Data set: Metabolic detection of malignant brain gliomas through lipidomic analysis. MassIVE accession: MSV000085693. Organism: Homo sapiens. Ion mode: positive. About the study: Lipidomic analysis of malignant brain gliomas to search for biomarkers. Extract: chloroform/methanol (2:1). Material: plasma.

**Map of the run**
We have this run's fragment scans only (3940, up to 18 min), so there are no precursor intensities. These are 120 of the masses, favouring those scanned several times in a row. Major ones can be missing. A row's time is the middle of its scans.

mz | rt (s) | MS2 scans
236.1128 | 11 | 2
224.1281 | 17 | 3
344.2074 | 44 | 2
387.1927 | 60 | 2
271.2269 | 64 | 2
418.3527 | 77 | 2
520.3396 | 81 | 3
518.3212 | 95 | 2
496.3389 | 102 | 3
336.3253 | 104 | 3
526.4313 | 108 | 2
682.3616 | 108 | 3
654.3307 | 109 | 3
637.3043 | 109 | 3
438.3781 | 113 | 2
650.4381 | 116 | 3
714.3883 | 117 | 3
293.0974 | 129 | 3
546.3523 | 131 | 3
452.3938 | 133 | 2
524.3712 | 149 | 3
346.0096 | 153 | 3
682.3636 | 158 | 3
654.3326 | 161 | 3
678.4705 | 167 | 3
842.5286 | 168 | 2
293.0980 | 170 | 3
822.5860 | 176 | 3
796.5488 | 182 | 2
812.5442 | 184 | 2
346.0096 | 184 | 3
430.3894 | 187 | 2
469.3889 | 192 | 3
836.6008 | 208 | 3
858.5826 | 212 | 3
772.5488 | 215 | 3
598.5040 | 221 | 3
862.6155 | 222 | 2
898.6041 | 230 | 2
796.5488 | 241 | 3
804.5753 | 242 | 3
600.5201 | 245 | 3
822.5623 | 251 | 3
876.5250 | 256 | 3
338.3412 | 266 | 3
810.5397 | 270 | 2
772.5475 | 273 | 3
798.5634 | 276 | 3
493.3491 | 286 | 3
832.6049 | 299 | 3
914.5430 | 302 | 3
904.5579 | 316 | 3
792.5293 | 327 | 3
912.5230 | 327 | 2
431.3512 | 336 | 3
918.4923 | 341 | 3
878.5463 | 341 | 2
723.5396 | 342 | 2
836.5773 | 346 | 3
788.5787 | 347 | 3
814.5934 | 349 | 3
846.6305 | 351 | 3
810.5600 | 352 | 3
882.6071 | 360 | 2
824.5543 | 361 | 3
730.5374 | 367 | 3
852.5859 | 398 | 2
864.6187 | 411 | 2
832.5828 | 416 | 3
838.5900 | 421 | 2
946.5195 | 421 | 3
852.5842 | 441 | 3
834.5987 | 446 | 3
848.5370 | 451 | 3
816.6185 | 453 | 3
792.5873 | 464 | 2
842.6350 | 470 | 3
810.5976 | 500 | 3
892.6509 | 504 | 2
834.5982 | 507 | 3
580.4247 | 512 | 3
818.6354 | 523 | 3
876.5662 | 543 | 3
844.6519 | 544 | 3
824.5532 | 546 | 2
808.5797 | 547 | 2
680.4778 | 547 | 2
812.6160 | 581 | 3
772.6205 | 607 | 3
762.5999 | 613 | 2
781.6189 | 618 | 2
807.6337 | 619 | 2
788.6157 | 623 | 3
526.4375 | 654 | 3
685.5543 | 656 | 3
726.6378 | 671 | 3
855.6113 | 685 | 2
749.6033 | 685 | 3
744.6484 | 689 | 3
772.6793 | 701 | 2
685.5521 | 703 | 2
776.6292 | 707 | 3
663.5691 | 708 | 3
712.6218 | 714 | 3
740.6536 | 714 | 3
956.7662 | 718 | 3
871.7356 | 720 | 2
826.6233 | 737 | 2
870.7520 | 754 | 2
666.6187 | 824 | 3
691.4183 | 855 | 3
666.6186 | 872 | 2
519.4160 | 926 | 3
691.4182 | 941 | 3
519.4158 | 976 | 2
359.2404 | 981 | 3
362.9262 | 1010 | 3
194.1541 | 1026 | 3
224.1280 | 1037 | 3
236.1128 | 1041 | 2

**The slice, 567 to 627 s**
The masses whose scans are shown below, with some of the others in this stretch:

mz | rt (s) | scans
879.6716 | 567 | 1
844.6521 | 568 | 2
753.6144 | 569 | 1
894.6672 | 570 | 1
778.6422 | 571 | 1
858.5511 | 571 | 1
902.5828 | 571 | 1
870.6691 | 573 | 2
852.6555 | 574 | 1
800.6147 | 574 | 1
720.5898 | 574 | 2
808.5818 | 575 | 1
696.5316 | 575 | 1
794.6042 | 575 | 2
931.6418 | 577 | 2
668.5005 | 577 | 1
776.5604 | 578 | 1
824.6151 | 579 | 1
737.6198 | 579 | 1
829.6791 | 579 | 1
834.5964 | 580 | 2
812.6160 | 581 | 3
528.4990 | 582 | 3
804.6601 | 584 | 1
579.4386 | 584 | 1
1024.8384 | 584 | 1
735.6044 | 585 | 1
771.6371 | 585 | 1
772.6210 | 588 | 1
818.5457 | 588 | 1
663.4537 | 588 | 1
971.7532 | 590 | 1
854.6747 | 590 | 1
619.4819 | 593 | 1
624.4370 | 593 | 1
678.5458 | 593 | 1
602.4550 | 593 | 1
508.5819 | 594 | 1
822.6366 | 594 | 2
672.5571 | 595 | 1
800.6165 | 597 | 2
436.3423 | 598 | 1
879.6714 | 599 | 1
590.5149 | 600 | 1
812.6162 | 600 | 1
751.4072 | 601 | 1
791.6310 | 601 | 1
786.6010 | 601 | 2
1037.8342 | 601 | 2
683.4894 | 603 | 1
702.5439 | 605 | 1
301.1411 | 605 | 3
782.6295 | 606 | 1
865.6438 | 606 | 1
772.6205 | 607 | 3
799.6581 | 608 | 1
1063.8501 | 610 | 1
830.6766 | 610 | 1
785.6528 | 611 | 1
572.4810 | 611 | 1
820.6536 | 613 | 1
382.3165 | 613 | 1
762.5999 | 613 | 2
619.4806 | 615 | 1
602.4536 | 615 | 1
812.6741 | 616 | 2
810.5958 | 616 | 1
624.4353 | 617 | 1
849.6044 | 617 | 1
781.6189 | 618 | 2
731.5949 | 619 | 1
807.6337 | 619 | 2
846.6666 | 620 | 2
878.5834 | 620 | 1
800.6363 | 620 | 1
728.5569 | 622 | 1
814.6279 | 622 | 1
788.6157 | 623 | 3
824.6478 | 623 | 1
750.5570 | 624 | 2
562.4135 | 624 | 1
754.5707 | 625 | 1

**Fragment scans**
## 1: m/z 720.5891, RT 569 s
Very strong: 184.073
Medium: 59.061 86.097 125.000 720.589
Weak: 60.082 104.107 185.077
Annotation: [M+H]+ of PC O-32:0, C40H82NO7P (rule-based lipid annotation).
Peaks: 86.097 = C5H12N+; 125.000 = C2H6O4P+; 720.589 = C40H83NO7P+ (precursor)

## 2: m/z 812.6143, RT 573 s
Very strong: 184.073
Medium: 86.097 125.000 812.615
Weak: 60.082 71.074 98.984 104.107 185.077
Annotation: PC 38:3, C46H86NO8P, [M+H]+; phosphatidylcholine by its class-specific fragments.
Peaks: 86.097 = C5H12N+; 125.000 = C2H6O4P+; 812.615 = C46H87NO8P+ (precursor)

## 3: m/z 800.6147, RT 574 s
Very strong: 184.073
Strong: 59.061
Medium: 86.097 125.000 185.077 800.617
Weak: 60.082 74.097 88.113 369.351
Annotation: Ion formula C45H87NO8P+; adduct and structure open. (p = 1.00).
Peaks: 86.097 = C5H12N+; 125.000 = C2H6O4P+; 800.617 = C45H87NO8P+ (precursor)

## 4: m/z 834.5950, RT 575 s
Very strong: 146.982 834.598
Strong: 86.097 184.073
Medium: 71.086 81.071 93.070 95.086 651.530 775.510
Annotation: Comes out with scan 2, and the two masses fit one molecule, C46H86NO8P, as [M+H]+ there and [M+Na]+ here. So this ion is probably C46H86NNaO8P+.
Peaks: 71.086 = C5H11+; 81.071 = C6H9+; 86.097 = C5H12N+; 93.070 = C7H9+; 95.086 = C7H11+; 146.982 = C2H5NaO4P+; 834.598 = C46H86NNaO8P+ (precursor)

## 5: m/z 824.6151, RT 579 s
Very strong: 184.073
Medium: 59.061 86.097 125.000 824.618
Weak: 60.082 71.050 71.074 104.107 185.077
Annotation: Ion formula C47H87NO8P+; adduct and structure open. (p = 0.99).
Peaks: 60.082 = C3H10N+; 86.097 = C5H12N+; 125.000 = C2H6O4P+; 824.618 = C47H87NO8P+ (precursor)

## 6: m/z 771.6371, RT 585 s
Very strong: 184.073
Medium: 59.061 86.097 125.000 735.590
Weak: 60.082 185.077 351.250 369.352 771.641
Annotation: [M+H]+ of SM 39:2;O2, C44H87N2O6P (rule-based lipid annotation).
Peaks: 59.061 = C2H7N2+; 86.097 = C5H12N+; 125.000 = C2H6O4P+; 771.641 = C44H88N2O6P+ (precursor)

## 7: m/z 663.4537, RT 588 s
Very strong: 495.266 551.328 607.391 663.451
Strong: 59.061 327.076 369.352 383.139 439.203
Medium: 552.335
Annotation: Ion formula C42H64O4P+; adduct and structure open. (p = 0.97).
Peaks: 369.352 = C27H45+; 439.203 = C26H32O4P+; 495.266 = C30H40O4P+; 551.328 = C34H48O4P+; 552.335 = C34H49O4P+•; 607.391 = C38H56O4P+ loss of C4H8; 663.451 = C42H64O4P+ (precursor)

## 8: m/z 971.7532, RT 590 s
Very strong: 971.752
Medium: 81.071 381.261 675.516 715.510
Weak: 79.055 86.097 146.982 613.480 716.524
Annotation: By mass alone: 86.097 C5H12N+, 81.071 C6H9+, 79.055 C6H7+.

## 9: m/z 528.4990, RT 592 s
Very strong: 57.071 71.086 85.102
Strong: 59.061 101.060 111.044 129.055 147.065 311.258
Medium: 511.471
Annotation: Likely formula C32H62O4 ([M+NH4]+, ion C32H66NO4+). (p = 0.89).
Peaks: 57.071 = C4H9+; 71.086 = C5H11+; 85.102 = C6H13+; 101.060 = C5H9O2+; 111.044 = C6H7O2+; 129.055 = C6H9O3+; 147.065 = C6H11O4+; 511.471 = C32H63O4+ loss of NH3
Chance of each structure for C32H62O4 [M+NH4]+: bis(11-methyldodecyl) hexanedioate, CC(C)CCCCCCCCCCOC(=O)CCCCC(=O)OCCCCCCCCCCC(C)C, p=16%; ditridecyl hexanedioate, CCCCCCCCCCCCCOC(=O)CCCCC(=O)OCCCCCCCCCCCCC, p=12%; not listed, p=72%

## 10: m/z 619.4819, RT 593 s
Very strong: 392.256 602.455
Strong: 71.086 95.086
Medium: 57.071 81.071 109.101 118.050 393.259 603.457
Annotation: Tentative formulas, best first: C35H63N4O5+, score 0.20. By mass alone: 118.050 C4H8NO3+, 109.101 C8H13+, 95.086 C7H11+, 81.071 C6H9+, 71.086 C5H11+, 57.071 C4H9+.

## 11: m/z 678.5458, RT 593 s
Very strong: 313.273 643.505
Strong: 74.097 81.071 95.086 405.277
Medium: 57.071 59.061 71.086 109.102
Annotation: By mass alone: 109.102 C8H13+, 95.086 C7H11+, 81.071 C6H9+, 74.097 C4H12N+, 71.086 C5H11+, 59.061 C2H7N2+, 57.071 C4H9+.

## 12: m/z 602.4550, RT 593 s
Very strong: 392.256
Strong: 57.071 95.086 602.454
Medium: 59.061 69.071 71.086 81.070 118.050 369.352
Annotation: By mass alone: 118.050 C4H8NO3+, 95.086 C7H11+, 81.070 C6H9+, 71.086 C5H11+, 69.071 C5H9+, 59.061 C2H7N2+, 57.071 C4H9+.

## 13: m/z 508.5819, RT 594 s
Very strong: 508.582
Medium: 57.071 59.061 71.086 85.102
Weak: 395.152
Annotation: Ion formula C35H74N+; adduct and structure open. (p = 0.95).
Peaks: 57.071 = C4H9+; 71.086 = C5H11+; 85.102 = C6H13+; 508.582 = C35H74N+ (precursor)

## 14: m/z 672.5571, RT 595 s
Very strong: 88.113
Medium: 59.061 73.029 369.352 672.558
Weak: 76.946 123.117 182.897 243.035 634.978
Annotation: By mass alone: 88.113 C5H14N+, 73.029 C3H5O2+, 59.061 C2H7N2+.

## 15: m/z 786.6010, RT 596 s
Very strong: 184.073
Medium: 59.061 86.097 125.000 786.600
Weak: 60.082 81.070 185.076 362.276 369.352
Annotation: Lipid: PC 36:2 (C44H84NO8P, [M+H]+).
Peaks: 86.097 = C5H12N+; 125.000 = C2H6O4P+; 369.352 = C27H45+; 786.600 = C44H85NO8P+ (precursor)

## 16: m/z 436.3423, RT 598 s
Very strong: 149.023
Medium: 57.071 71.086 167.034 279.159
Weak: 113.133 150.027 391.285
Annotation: Likely formula C26H42O4 ([M+NH4]+, ion C26H46NO4+). (p = 0.93). Class: Benzene and substituted derivatives.
Peaks: 57.071 = C4H9+; 71.086 = C5H11+; 149.023 = C8H5O3+; 167.034 = C8H7O4+; 279.159 = C16H23O4+
Chance of each structure for C26H42O4 [M+NH4]+: Dinonyl phthalate, CCCCCCCCCOC(=O)c1ccccc1C(=O)OCCCCCCCCC, p=11%; Octyl decyl phthalate, CCCCCCCCCCOC(=O)c1ccccc1C(=O)OCCCCCCCC, p=5%; 1-O-heptyl 2-O-undecyl benzene-1,2-dicarboxylate, CCCCCCCCCCCOC(=O)c1ccccc1C(=O)OCCCCCCC, p=4%; bis(2-ethylheptyl) benzene-1,2-dicarboxylate, CCCCCC(CC)COC(=O)c1ccccc1C(=O)OCC(CC)CCCCC, p=3%; not listed, p=77%

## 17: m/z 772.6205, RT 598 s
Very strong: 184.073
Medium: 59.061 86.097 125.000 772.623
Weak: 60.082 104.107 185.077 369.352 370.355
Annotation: Level 3: PC O-36:2 | C44H86NO7P | [M+H]+. Sum composition; the individual chains are not resolved.
Peaks: 86.097 = C5H12N+; 125.000 = C2H6O4P+; 772.623 = C44H87NO7P+ (precursor)

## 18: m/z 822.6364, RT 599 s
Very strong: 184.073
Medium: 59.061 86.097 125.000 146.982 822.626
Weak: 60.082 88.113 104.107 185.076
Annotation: Likely the lipid PC O-40:5 (C48H88NO7P, [M+H]+). (p = 0.88).
Peaks: 86.097 = C5H12N+; 125.000 = C2H6O4P+

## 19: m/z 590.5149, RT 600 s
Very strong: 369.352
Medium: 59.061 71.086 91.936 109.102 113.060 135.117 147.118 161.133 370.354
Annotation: Ion formula probably C37H68NO4+. (p = 0.50).
Peaks: 71.086 = C5H11+; 109.102 = C8H13+; 113.060 = C6H9O2+; 135.117 = C10H15+; 147.118 = C11H15+; 161.133 = C12H17+; 369.352 = C27H45+

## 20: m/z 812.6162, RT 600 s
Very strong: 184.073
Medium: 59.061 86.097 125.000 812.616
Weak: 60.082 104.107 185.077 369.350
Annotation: phosphatidylcholine; PC 38:3; C46H86NO8P; [M+H]+.
Peaks: 86.097 = C5H12N+; 125.000 = C2H6O4P+; 812.616 = C46H87NO8P+ (precursor)

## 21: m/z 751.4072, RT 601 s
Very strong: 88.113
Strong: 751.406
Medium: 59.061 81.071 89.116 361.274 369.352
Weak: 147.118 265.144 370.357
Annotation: By mass alone: 88.113 C5H14N+, 81.071 C6H9+, 59.061 C2H7N2+.

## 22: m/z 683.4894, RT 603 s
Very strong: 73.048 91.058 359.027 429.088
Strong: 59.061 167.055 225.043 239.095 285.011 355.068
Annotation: Likely siloxane background ion. (p = 0.95)

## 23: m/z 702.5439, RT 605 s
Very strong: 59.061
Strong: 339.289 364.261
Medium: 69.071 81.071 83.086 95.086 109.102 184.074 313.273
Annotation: Ion formula probably C39H77NO7P+. (p = 0.86). Class: Glycerophospholipids.
Peaks: 69.071 = C5H9+; 81.071 = C6H9+; 83.086 = C6H11+; 95.086 = C7H11+; 109.102 = C8H13+; 313.273 = C19H37O3+; 339.289 = C21H39O3+; 364.261 = C18H39NO4P+

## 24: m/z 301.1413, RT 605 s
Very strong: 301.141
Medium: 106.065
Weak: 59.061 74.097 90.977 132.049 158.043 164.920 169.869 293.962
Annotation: By mass alone: 106.065 C7H8N+, 74.097 C4H12N+, 59.061 C2H7N2+.

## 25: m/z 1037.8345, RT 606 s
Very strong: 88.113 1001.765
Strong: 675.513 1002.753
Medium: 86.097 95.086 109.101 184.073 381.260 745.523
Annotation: By mass alone: 109.101 C8H13+, 95.086 C7H11+, 88.113 C5H14N+, 86.097 C5H12N+.

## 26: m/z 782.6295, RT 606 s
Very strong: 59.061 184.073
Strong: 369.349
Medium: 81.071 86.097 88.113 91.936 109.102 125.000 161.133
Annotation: By mass alone: 161.133 C12H17+, 109.102 C8H13+, 88.113 C5H14N+, 86.097 C5H12N+, 81.071 C6H9+, 59.061 C2H7N2+.

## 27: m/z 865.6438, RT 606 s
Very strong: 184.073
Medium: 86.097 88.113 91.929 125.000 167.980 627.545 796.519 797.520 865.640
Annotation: Ion formula probably C47H91N2NaO8P+. This ion alone may not settle the call. (p = 0.57).
Peaks: 86.097 = C5H12N+; 88.113 = C5H14N+; 865.640 = C47H91N2NaO8P+ (precursor)

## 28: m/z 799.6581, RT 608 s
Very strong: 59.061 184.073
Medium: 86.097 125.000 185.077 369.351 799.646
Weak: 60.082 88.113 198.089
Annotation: Tentatively the lipid SM 41:3;O2 (C46H89N2O6P, [M+H]+). What was isolated is the M+2 isotope of that ion. (p = 0.64)

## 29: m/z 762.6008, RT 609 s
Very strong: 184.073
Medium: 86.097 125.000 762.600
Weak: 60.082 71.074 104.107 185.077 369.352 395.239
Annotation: phosphatidylcholine; PC 34:0; C42H84NO8P; [M+H]+. Only the total of carbons and double bonds is known.
Peaks: 86.097 = C5H12N+; 125.000 = C2H6O4P+; 762.600 = C42H85NO8P+ (precursor)

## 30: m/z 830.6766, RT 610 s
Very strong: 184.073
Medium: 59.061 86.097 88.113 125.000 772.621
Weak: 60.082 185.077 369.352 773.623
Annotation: By mass alone: 88.113 C5H14N+, 86.097 C5H12N+, 59.061 C2H7N2+.

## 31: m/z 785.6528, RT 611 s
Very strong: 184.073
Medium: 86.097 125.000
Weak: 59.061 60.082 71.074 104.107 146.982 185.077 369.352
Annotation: SM 40:2;O2, C45H89N2O6P, [M+H]+; sphingomyelin by its class-specific fragments.
Peaks: 86.097 = C5H12N+; 125.000 = C2H6O4P+

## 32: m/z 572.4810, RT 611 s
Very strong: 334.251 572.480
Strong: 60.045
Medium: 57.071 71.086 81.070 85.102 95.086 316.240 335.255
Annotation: By mass alone: 95.086 C7H11+, 85.102 C6H13+, 81.070 C6H9+, 71.086 C5H11+, 60.045 C2H6NO+, 57.071 C4H9+.

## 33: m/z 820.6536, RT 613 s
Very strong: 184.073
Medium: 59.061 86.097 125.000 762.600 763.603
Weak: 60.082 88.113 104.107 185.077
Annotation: By mass alone: 86.097 C5H12N+, 59.061 C2H7N2+.

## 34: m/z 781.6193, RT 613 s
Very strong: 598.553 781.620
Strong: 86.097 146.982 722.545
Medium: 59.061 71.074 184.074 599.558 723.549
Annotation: Ion formula C43H87N2NaO6P+; adduct and structure open. (p = 0.92).
Peaks: 59.061 = C2H7N2+; 86.097 = C5H12N+; 146.982 = C2H5NaO4P+; 722.545 = C40H78NNaO6P+ loss of C3H9N; 781.620 = C43H87N2NaO6P+ (precursor)

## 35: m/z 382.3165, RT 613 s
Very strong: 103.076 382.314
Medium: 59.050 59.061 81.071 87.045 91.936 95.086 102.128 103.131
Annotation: Tentative formulas, best first: C20H40N5O2+, score 0.43. By mass alone: 102.128 C6H16N+, 95.086 C7H11+, 87.045 C4H7O2+, 81.071 C6H9+, 59.061 C2H7N2+, 59.050 C3H7O+.

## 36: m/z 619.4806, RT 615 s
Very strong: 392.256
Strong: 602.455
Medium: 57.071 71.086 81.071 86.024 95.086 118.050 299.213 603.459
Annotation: Tentative formulas, best first: C35H63N4O5+, score 0.31. Mass differences fit NH3 to 602.455. By mass alone: 118.050 C4H8NO3+, 95.086 C7H11+, 86.024 C3H4NO2+, 81.071 C6H9+, 71.086 C5H11+, 57.071 C4H9+.

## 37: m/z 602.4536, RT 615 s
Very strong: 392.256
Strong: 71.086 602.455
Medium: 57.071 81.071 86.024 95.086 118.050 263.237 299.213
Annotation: Tentative formulas, best first: C33H65NO6P+, score 0.59. If C33H65NO6P+: peaks explained: 392.256 C19H39NO5P+, 263.237 C18H31O+, 118.050 C4H8NO3+, 95.086 C7H11+, 86.024 C3H4NO2+, 81.071 C6H9+, 71.086 C5H11+, 57.071 C4H9+.

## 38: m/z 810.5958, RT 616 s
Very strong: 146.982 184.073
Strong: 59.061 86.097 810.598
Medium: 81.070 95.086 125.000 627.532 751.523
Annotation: Likely formula C46H84NO8P ([M+H]+, ion C46H85NO8P+). (p = 0.85). Class: Glycerophospholipids. A better scan would help confirm this.
Peaks: 81.070 = C6H9+; 86.097 = C5H12N+; 95.086 = C7H11+; 125.000 = C2H6O4P+; 810.598 = C46H85NO8P+ (precursor)

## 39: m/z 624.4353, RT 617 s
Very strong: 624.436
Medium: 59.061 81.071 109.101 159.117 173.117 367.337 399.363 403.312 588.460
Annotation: Mass differences fit HCl to 588.460. By mass alone: 159.117 C12H15+, 109.101 C8H13+, 81.071 C6H9+, 59.061 C2H7N2+.

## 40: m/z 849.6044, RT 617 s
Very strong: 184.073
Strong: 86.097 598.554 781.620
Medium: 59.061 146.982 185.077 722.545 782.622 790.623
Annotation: By mass alone: 86.097 C5H12N+, 59.061 C2H7N2+.

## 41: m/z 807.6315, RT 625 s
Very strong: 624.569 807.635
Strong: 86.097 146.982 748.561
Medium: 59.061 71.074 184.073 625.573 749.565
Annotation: Lipid SM 40:2;O2 (C45H89N2O6P, [M+Na]+); chains and positions are not fixed. (p = 0.99).
Peaks: 59.061 = C2H7N2+; 86.097 = C5H12N+; 146.982 = C2H5NaO4P+; 748.561 = C42H80NNaO6P+ loss of C3H9N; 807.635 = C45H89N2NaO6P+ (precursor)

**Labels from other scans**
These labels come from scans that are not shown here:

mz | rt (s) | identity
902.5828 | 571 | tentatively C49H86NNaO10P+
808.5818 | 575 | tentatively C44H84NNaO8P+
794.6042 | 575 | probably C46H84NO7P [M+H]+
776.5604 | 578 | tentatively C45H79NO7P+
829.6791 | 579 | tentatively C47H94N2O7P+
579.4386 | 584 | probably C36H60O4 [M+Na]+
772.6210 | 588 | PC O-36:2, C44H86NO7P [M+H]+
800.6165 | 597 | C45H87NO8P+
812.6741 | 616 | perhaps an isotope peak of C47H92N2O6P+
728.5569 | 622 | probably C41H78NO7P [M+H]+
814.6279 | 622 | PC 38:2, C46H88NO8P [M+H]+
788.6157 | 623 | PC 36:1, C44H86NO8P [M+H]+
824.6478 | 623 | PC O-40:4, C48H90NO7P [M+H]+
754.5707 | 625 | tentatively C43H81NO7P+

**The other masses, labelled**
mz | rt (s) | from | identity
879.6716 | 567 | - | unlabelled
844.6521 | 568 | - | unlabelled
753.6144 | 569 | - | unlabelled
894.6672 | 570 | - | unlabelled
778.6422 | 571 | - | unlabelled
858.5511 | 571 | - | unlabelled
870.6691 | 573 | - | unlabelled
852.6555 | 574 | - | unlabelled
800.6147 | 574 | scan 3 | C45H87NO8P+
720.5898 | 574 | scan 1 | PC O-32:0, C40H82NO7P [M+H]+
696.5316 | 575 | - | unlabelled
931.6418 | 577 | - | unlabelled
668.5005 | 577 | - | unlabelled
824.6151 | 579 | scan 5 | C47H87NO8P+
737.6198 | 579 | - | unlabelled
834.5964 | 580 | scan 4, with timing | probably [M+Na]+ of the molecule that gives 812.6160 (PC 38:3)
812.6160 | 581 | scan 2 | PC 38:3, C46H86NO8P [M+H]+
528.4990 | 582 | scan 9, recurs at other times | probably C32H62O4 [M+NH4]+ (perhaps background, or a peak's tail)
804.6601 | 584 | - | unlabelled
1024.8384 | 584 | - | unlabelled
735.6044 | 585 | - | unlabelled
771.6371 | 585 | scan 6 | SM 39:2;O2, C44H87N2O6P [M+H]+
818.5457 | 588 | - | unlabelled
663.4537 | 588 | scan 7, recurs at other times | C42H64O4P+ (perhaps background, or a peak's tail)
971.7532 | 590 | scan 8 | unlabelled
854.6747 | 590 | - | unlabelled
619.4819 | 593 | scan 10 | unlabelled
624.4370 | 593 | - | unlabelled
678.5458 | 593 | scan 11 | unlabelled
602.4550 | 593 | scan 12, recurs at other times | unlabelled (perhaps background, or a peak's tail)
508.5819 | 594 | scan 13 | C35H74N+
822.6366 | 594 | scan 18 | likely PC O-40:5, C48H88NO7P [M+H]+
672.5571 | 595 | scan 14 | unlabelled
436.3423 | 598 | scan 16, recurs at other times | probably C26H42O4 [M+NH4]+ (perhaps background, or a peak's tail)
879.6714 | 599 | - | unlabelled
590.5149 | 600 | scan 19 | tentatively C37H68NO4+
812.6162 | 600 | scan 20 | PC 38:3, C46H86NO8P [M+H]+
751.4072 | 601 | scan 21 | unlabelled
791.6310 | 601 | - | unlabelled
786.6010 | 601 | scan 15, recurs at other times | PC 36:2, C44H84NO8P [M+H]+ (perhaps background, or a peak's tail)
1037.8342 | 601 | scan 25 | unlabelled
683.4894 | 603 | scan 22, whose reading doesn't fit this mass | unlabelled
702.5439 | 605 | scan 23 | tentatively C39H77NO7P+
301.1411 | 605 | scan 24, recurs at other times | unlabelled (perhaps background, or a peak's tail)
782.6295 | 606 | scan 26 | unlabelled
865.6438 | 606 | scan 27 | tentatively C47H91N2NaO8P+
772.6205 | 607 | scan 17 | PC O-36:2, C44H86NO7P [M+H]+
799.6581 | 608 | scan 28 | perhaps an isotope peak of C46H90N2O6P+
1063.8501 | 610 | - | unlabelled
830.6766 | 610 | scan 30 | unlabelled
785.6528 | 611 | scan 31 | SM 40:2;O2, C45H89N2O6P [M+H]+
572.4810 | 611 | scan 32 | unlabelled
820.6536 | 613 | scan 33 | unlabelled
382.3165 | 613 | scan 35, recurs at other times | unlabelled (perhaps background, or a peak's tail)
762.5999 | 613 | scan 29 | PC 34:0, C42H84NO8P [M+H]+
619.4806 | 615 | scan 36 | unlabelled
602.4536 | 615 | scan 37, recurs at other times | unlabelled (perhaps background, or a peak's tail)
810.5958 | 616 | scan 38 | probably C46H84NO8P [M+H]+
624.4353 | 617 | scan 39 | unlabelled
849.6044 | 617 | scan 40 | unlabelled
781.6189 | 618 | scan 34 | C43H87N2NaO6P+
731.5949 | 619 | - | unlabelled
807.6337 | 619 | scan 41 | SM 40:2;O2, C45H89N2O6P [M+Na]+
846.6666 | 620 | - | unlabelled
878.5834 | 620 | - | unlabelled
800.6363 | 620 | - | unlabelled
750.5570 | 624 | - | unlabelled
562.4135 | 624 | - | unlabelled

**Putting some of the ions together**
- At 581 s, 2 masses probably come from one molecule, PC 38:3 (C46H86NO8P): 812.6160 [M+H]+ and 834.5964 [M+Na]+.